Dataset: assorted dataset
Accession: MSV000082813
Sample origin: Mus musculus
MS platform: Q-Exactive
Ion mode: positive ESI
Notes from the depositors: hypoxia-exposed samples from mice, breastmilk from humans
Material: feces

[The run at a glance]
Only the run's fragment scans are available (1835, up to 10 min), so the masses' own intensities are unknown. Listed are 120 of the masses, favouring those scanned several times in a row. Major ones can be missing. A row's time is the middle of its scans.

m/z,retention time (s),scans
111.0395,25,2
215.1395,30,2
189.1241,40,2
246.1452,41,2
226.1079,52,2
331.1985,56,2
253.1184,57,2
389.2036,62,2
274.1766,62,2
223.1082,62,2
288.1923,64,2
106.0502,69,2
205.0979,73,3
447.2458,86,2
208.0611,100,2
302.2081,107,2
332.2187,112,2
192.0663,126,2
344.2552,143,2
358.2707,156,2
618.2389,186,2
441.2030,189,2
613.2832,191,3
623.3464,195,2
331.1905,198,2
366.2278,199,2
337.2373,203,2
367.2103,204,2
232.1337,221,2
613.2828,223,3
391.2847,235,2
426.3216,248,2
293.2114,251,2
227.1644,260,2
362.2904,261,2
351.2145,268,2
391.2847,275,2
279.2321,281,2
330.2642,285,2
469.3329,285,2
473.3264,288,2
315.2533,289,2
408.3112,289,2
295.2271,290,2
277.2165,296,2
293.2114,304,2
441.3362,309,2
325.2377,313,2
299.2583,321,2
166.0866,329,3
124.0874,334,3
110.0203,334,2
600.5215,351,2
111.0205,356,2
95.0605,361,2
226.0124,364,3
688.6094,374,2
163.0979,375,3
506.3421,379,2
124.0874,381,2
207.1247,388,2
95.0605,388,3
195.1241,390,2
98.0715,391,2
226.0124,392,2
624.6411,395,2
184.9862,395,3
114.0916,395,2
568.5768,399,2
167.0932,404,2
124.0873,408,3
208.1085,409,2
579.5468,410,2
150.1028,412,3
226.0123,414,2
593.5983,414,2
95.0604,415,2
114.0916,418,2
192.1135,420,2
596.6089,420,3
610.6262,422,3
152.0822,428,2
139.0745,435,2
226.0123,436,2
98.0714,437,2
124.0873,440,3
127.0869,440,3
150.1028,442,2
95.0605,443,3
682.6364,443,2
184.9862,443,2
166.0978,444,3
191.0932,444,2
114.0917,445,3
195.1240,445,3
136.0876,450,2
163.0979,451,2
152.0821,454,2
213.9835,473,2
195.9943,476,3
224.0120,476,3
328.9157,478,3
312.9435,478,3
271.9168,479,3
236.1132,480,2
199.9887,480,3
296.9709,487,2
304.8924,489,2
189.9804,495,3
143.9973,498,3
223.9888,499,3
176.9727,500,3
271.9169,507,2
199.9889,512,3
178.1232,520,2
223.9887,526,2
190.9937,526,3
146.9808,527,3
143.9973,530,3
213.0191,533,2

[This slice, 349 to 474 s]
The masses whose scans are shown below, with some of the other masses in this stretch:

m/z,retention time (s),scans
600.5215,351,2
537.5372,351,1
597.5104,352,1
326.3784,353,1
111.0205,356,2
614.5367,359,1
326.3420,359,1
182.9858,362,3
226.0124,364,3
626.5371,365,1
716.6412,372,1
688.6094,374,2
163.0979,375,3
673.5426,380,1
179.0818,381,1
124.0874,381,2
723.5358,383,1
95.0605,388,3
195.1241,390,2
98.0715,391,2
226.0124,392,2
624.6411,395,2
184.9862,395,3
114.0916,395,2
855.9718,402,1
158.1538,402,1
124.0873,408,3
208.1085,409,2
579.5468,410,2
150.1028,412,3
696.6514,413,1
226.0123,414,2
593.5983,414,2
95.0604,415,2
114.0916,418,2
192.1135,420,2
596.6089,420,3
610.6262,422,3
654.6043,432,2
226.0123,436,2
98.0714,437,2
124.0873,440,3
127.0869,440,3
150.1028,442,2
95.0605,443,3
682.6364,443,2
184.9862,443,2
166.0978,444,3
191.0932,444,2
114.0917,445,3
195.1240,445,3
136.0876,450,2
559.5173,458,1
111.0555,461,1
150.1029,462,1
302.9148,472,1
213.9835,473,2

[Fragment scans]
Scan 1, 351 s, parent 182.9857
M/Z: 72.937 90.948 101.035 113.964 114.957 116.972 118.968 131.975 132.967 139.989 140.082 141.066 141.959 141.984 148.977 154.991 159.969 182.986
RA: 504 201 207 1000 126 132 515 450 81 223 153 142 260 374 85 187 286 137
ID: Reads as inorganic or metal-containing ion.

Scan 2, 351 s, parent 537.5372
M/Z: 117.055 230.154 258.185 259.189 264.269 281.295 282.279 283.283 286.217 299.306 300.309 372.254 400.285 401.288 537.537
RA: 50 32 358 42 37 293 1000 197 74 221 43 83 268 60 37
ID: Likely formula C34H68N2O2 ([M+H]+, ion C34H69N2O2+). A better scan would help confirm this.
Candidates for C34H68N2O2 [M+H]+, with the chance of each:
  N-[2-(hexadecanoylamino)ethyl]hexadecanamide, CCCCCCCCCCCCCCCC(=O)NCCNC(=O)CCCCCCCCCCCCCCC (0.23)
  2-hexyl-N-[2-(2-hexyldecanoylamino)ethyl]decanamide, CCCCCCCCC(CCCCCC)C(=O)NCCNC(=O)C(CCCCCC)CCCCCCCC (0.06)
  none of these (0.71)
Peak assignments:
  281.295 C18H37N2+
  282.279 C18H36NO+
  299.306 C18H39N2O+
  537.537 C34H69N2O2+ precursor

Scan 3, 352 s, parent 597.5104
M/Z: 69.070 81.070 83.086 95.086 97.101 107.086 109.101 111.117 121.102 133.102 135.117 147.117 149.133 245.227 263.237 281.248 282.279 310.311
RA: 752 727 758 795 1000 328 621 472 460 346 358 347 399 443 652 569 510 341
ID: Composition C36H69O6+; not identified further.
Peak assignments:
  69.070 C5H9+
  81.070 C6H9+
  83.086 C6H11+
  95.086 C7H11+
  97.101 C7H13+
  107.086 C8H11+
  109.101 C8H13+
  111.117 C8H15+
  121.102 C9H13+
  133.102 C10H13+
  135.117 C10H15+
  147.117 C11H15+
  149.133 C11H17+
  245.227 C18H29+
  263.237 C18H31O+
  281.248 C18H33O2+

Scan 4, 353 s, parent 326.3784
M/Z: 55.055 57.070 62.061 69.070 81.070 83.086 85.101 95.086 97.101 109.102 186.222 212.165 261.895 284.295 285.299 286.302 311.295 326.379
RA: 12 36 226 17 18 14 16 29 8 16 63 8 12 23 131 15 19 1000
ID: Ion formula probably C22H48N+.

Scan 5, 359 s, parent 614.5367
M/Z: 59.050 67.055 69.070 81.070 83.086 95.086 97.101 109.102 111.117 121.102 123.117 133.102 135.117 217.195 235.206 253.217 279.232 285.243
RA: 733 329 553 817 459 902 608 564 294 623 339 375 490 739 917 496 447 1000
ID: Likely formula C36H68O6 ([M+NH4]+, ion C36H72NO6+).
Peak assignments:
  59.050 C3H7O+
  67.055 C5H7+
  69.070 C5H9+
  81.070 C6H9+
  83.086 C6H11+
  95.086 C7H11+
  97.101 C7H13+
  109.102 C8H13+
  111.117 C8H15+
  121.102 C9H13+
  123.117 C9H15+
  133.102 C10H13+
  135.117 C10H15+
  217.195 C16H25+
  235.206 C16H27O+
  253.217 C16H29O2+
  279.232 C18H31O2+
  285.243 C17H33O3+

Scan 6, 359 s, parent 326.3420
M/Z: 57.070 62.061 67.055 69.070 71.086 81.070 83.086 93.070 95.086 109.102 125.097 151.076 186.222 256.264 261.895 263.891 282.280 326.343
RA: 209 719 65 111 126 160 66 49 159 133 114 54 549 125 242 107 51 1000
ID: Composition C21H44NO+; not identified further.
Peak assignments:
  57.070 C4H9+
  62.061 C2H8NO+
  67.055 C5H7+
  69.070 C5H9+
  71.086 C5H11+
  81.070 C6H9+
  83.086 C6H11+
  93.070 C7H9+
  95.086 C7H11+
  109.102 C8H13+
  125.097 C8H13O+
  186.222 C12H28N+ (loss of C9H16O)
  256.264 C16H34NO+ (loss of C5H10)
  282.280 C18H36NO+ (loss of C3H8)
  326.343 C21H44NO+ precursor

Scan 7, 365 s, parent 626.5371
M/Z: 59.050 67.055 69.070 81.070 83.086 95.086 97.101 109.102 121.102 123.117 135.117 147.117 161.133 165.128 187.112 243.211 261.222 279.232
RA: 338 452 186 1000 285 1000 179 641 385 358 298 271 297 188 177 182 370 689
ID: Likely formula C37H68O6 ([M+NH4]+, ion C37H72NO6+).
Candidates for C37H68O6 [M+NH4]+, with the chance of each:
  CCCCCCC(O)CC=CCCCCCCCC(=O)OCOC(=O)CCCCCCCC=CCC(O)CCCCCC (0.09)
  CCCCCC=CCC(O)CCCCCCCCC(=O)OCOC(=O)CCCCCCCCC(O)CC=CCCCCC (0.05)
  none of these (0.86)
Peak assignments:
  59.050 C3H7O+
  67.055 C5H7+
  69.070 C5H9+
  81.070 C6H9+
  83.086 C6H11+
  95.086 C7H11+
  97.101 C7H13+
  109.102 C8H13+
  121.102 C9H13+
  123.117 C9H15+
  135.117 C10H15+
  147.117 C11H15+
  161.133 C12H17+
  165.128 C11H17O+
  187.112 C13H15O+
  243.211 C18H27+
  261.222 C18H29O+
  279.232 C18H31O2+

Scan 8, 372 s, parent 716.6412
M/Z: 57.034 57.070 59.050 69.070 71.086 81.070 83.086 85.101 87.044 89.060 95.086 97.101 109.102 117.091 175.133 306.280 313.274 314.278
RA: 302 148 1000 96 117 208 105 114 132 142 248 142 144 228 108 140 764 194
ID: Formula only (level 4): ion C42H86NO7+; adduct uncertain.
Peak assignments:
  57.034 C3H5O+
  57.070 C4H9+
  59.050 C3H7O+
  69.070 C5H9+
  71.086 C5H11+
  81.070 C6H9+
  83.086 C6H11+
  85.101 C6H13+
  87.044 C4H7O2+
  95.086 C7H11+
  97.101 C7H13+
  109.102 C8H13+
  117.091 C6H13O2+
  175.133 C9H19O3+
  306.280 C20H36NO+
  313.274 C19H37O3+

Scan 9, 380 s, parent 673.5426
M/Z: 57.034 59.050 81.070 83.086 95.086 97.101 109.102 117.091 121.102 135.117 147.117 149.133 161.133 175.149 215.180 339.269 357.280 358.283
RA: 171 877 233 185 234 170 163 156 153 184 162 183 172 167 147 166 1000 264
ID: Ion formula probably C42H73O6+.
Peak assignments:
  57.034 C3H5O+
  59.050 C3H7O+
  81.070 C6H9+
  83.086 C6H11+
  95.086 C7H11+
  97.101 C7H13+
  109.102 C8H13+
  117.091 C6H13O2+
  121.102 C9H13+
  135.117 C10H15+
  147.117 C11H15+
  149.133 C11H17+
  161.133 C12H17+
  175.149 C13H19+
  215.180 C16H23+
  339.269 C24H35O+
  357.280 C24H37O2+

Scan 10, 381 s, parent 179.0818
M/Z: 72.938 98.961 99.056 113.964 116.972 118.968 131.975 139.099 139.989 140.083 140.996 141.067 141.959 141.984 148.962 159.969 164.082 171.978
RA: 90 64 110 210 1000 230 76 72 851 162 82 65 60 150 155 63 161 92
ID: Low-mass fragments fit 99.056 C4H7N2O+.

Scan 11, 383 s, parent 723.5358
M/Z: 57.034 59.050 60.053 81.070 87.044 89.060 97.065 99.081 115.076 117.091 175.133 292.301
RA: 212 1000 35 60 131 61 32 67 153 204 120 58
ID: Ion formula probably C40H76NaO9+. This ion alone may not settle the call.
Peak assignments:
  57.034 C3H5O+
  59.050 C3H7O+
  81.070 C6H9+
  87.044 C4H7O2+
  99.081 C6H11O+
  115.076 C6H11O2+
  117.091 C6H13O2+
  175.133 C9H19O3+

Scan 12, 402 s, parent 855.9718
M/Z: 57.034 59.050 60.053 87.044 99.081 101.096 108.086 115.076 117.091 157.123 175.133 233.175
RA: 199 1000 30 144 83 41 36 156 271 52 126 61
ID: Low-mass fragments fit 157.123 C9H17O2+, 117.091 C6H13O2+, 115.076 C6H11O2+, 99.081 C6H11O+, 87.044 C4H7O2+, 59.050 C3H7O+, 57.034 C3H5O+.

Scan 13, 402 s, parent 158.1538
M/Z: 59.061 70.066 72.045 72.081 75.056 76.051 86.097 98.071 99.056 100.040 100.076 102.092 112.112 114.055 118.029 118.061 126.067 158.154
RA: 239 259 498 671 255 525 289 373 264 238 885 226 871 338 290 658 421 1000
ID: Ion formula probably C9H20NO+.

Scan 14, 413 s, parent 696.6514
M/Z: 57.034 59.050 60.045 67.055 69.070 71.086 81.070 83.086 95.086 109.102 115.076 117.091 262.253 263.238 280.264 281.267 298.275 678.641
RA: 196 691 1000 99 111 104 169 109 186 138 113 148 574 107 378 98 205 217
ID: Composition C43H86NO5+; not identified further. Likely class: Sphingolipids.
Peak assignments:
  57.034 C3H5O+
  59.050 C3H7O+
  60.045 C2H6NO+
  67.055 C5H7+
  69.070 C5H9+
  71.086 C5H11+
  81.070 C6H9+
  83.086 C6H11+
  95.086 C7H11+
  109.102 C8H13+
  115.076 C6H11O2+
  117.091 C6H13O2+
  262.253 C18H32N+
  263.238 C18H31O+
  280.264 C18H34NO+
  298.275 C18H36NO2+
  678.641 C43H84NO4+ (loss of H2O)

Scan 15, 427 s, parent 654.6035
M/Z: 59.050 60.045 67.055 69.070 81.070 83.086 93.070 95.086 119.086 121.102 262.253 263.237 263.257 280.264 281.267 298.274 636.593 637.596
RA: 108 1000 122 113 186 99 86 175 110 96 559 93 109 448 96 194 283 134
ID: Likely formula C40H79NO5 ([M+H]+, ion C40H80NO5+). Likely class: Sphingolipids.
Peak assignments:
  59.050 C3H7O+
  60.045 C2H6NO+
  67.055 C5H7+
  69.070 C5H9+
  81.070 C6H9+
  83.086 C6H11+
  93.070 C7H9+
  95.086 C7H11+
  119.086 C9H11+
  121.102 C9H13+
  262.253 C18H32N+
  263.237 C18H31O+
  280.264 C18H34NO+
  298.274 C18H36NO2+
  636.593 C40H78NO4+ (loss of H2O)

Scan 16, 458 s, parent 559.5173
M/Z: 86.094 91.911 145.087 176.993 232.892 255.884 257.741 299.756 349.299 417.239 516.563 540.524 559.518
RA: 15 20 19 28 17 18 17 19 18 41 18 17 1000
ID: Composition C34H68N2NaO2+; not identified further. This ion alone may not settle the call.

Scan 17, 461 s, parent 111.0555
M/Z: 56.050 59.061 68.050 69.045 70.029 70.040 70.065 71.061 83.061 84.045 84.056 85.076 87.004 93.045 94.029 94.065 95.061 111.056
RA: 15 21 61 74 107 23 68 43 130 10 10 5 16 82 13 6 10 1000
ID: Composition C5H7N2O+; not identified further.
Peak assignments:
  56.050 C3H6N+ (loss of C2HNO)
  68.050 C4H6N+ (loss of HNCO)
  69.045 C3H5N2+ (loss of C2H2O)
  70.029 C3H4NO+ (loss of C2H3N)
  83.061 C4H7N2+ (loss of CO)
  84.045 C4H6NO+ (loss of HCN)
  93.045 C5H5N2+ (loss of H2O)
  94.029 C5H4NO+ (loss of NH3)
  111.056 C5H7N2O+ precursor

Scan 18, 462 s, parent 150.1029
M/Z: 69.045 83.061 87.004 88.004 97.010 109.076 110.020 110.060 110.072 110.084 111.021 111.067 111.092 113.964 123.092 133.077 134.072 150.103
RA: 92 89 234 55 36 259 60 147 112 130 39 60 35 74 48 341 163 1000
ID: Composition C8H12N3+; not identified further.
Peak assignments:
  69.045 C3H5N2+ (loss of C5H7N)
  83.061 C4H7N2+ (loss of C4H5N)
  109.076 C6H9N2+ (loss of C2H3N)
  110.072 C5H8N3+ (loss of C3H4)
  111.092 C6H11N2+ (loss of C2HN)
  123.092 C7H11N2+ (loss of HCN)
  133.077 C8H9N2+ (loss of NH3)
  134.072 C7H8N3+ (loss of CH4)
  150.103 C8H12N3+ precursor

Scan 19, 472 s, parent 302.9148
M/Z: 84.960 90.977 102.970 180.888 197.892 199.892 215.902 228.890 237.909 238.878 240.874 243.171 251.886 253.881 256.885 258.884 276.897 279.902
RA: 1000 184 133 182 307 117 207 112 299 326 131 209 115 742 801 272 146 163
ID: Reads as inorganic or metal-containing ion.

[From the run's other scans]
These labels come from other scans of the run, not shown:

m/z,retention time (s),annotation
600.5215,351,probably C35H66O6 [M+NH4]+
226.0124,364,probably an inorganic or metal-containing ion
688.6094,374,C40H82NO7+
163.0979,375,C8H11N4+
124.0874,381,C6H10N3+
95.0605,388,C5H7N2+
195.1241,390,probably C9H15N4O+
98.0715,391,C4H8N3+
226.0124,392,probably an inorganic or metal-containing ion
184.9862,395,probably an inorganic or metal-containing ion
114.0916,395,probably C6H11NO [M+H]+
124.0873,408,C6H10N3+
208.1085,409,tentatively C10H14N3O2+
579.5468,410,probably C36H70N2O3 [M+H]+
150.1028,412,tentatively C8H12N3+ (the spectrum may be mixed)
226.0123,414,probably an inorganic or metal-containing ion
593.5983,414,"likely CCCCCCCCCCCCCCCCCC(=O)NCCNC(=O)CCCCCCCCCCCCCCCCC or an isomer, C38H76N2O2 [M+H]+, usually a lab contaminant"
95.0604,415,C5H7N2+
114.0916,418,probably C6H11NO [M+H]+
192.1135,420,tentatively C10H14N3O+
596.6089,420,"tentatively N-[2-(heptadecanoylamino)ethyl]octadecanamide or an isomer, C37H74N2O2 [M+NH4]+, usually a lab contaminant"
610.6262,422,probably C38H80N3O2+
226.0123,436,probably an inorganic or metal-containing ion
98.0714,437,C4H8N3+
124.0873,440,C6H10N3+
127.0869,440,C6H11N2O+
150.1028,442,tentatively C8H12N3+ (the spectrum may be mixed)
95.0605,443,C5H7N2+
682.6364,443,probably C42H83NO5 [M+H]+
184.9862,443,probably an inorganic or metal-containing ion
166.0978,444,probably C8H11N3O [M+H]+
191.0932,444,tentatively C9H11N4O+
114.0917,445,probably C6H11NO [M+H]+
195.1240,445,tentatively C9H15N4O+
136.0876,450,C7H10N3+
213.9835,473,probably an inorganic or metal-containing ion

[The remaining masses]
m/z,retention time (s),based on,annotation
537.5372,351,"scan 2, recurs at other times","probably C34H68N2O2 [M+H]+ (perhaps background, or a peak's tail)"
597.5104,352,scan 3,C36H69O6+
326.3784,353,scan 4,tentatively C22H48N+
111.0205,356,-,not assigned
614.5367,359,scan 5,probably C36H68O6 [M+NH4]+
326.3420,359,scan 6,C21H44NO+
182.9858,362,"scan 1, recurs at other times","probably an inorganic or metal-containing ion (perhaps background, or a peak's tail)"
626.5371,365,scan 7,probably C37H68O6 [M+NH4]+
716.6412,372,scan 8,C42H86NO7+
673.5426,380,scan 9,tentatively C42H73O6+
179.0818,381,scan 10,not assigned
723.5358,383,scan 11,tentatively C40H76NaO9+
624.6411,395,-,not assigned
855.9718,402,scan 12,not assigned
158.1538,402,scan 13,tentatively C9H20NO+
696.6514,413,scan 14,C43H86NO5+
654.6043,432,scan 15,probably C40H79NO5 [M+H]+
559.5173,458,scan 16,probably C34H68N2NaO2+
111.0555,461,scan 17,C5H7N2O+
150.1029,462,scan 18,C8H12N3+
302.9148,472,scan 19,probably an inorganic or metal-containing ion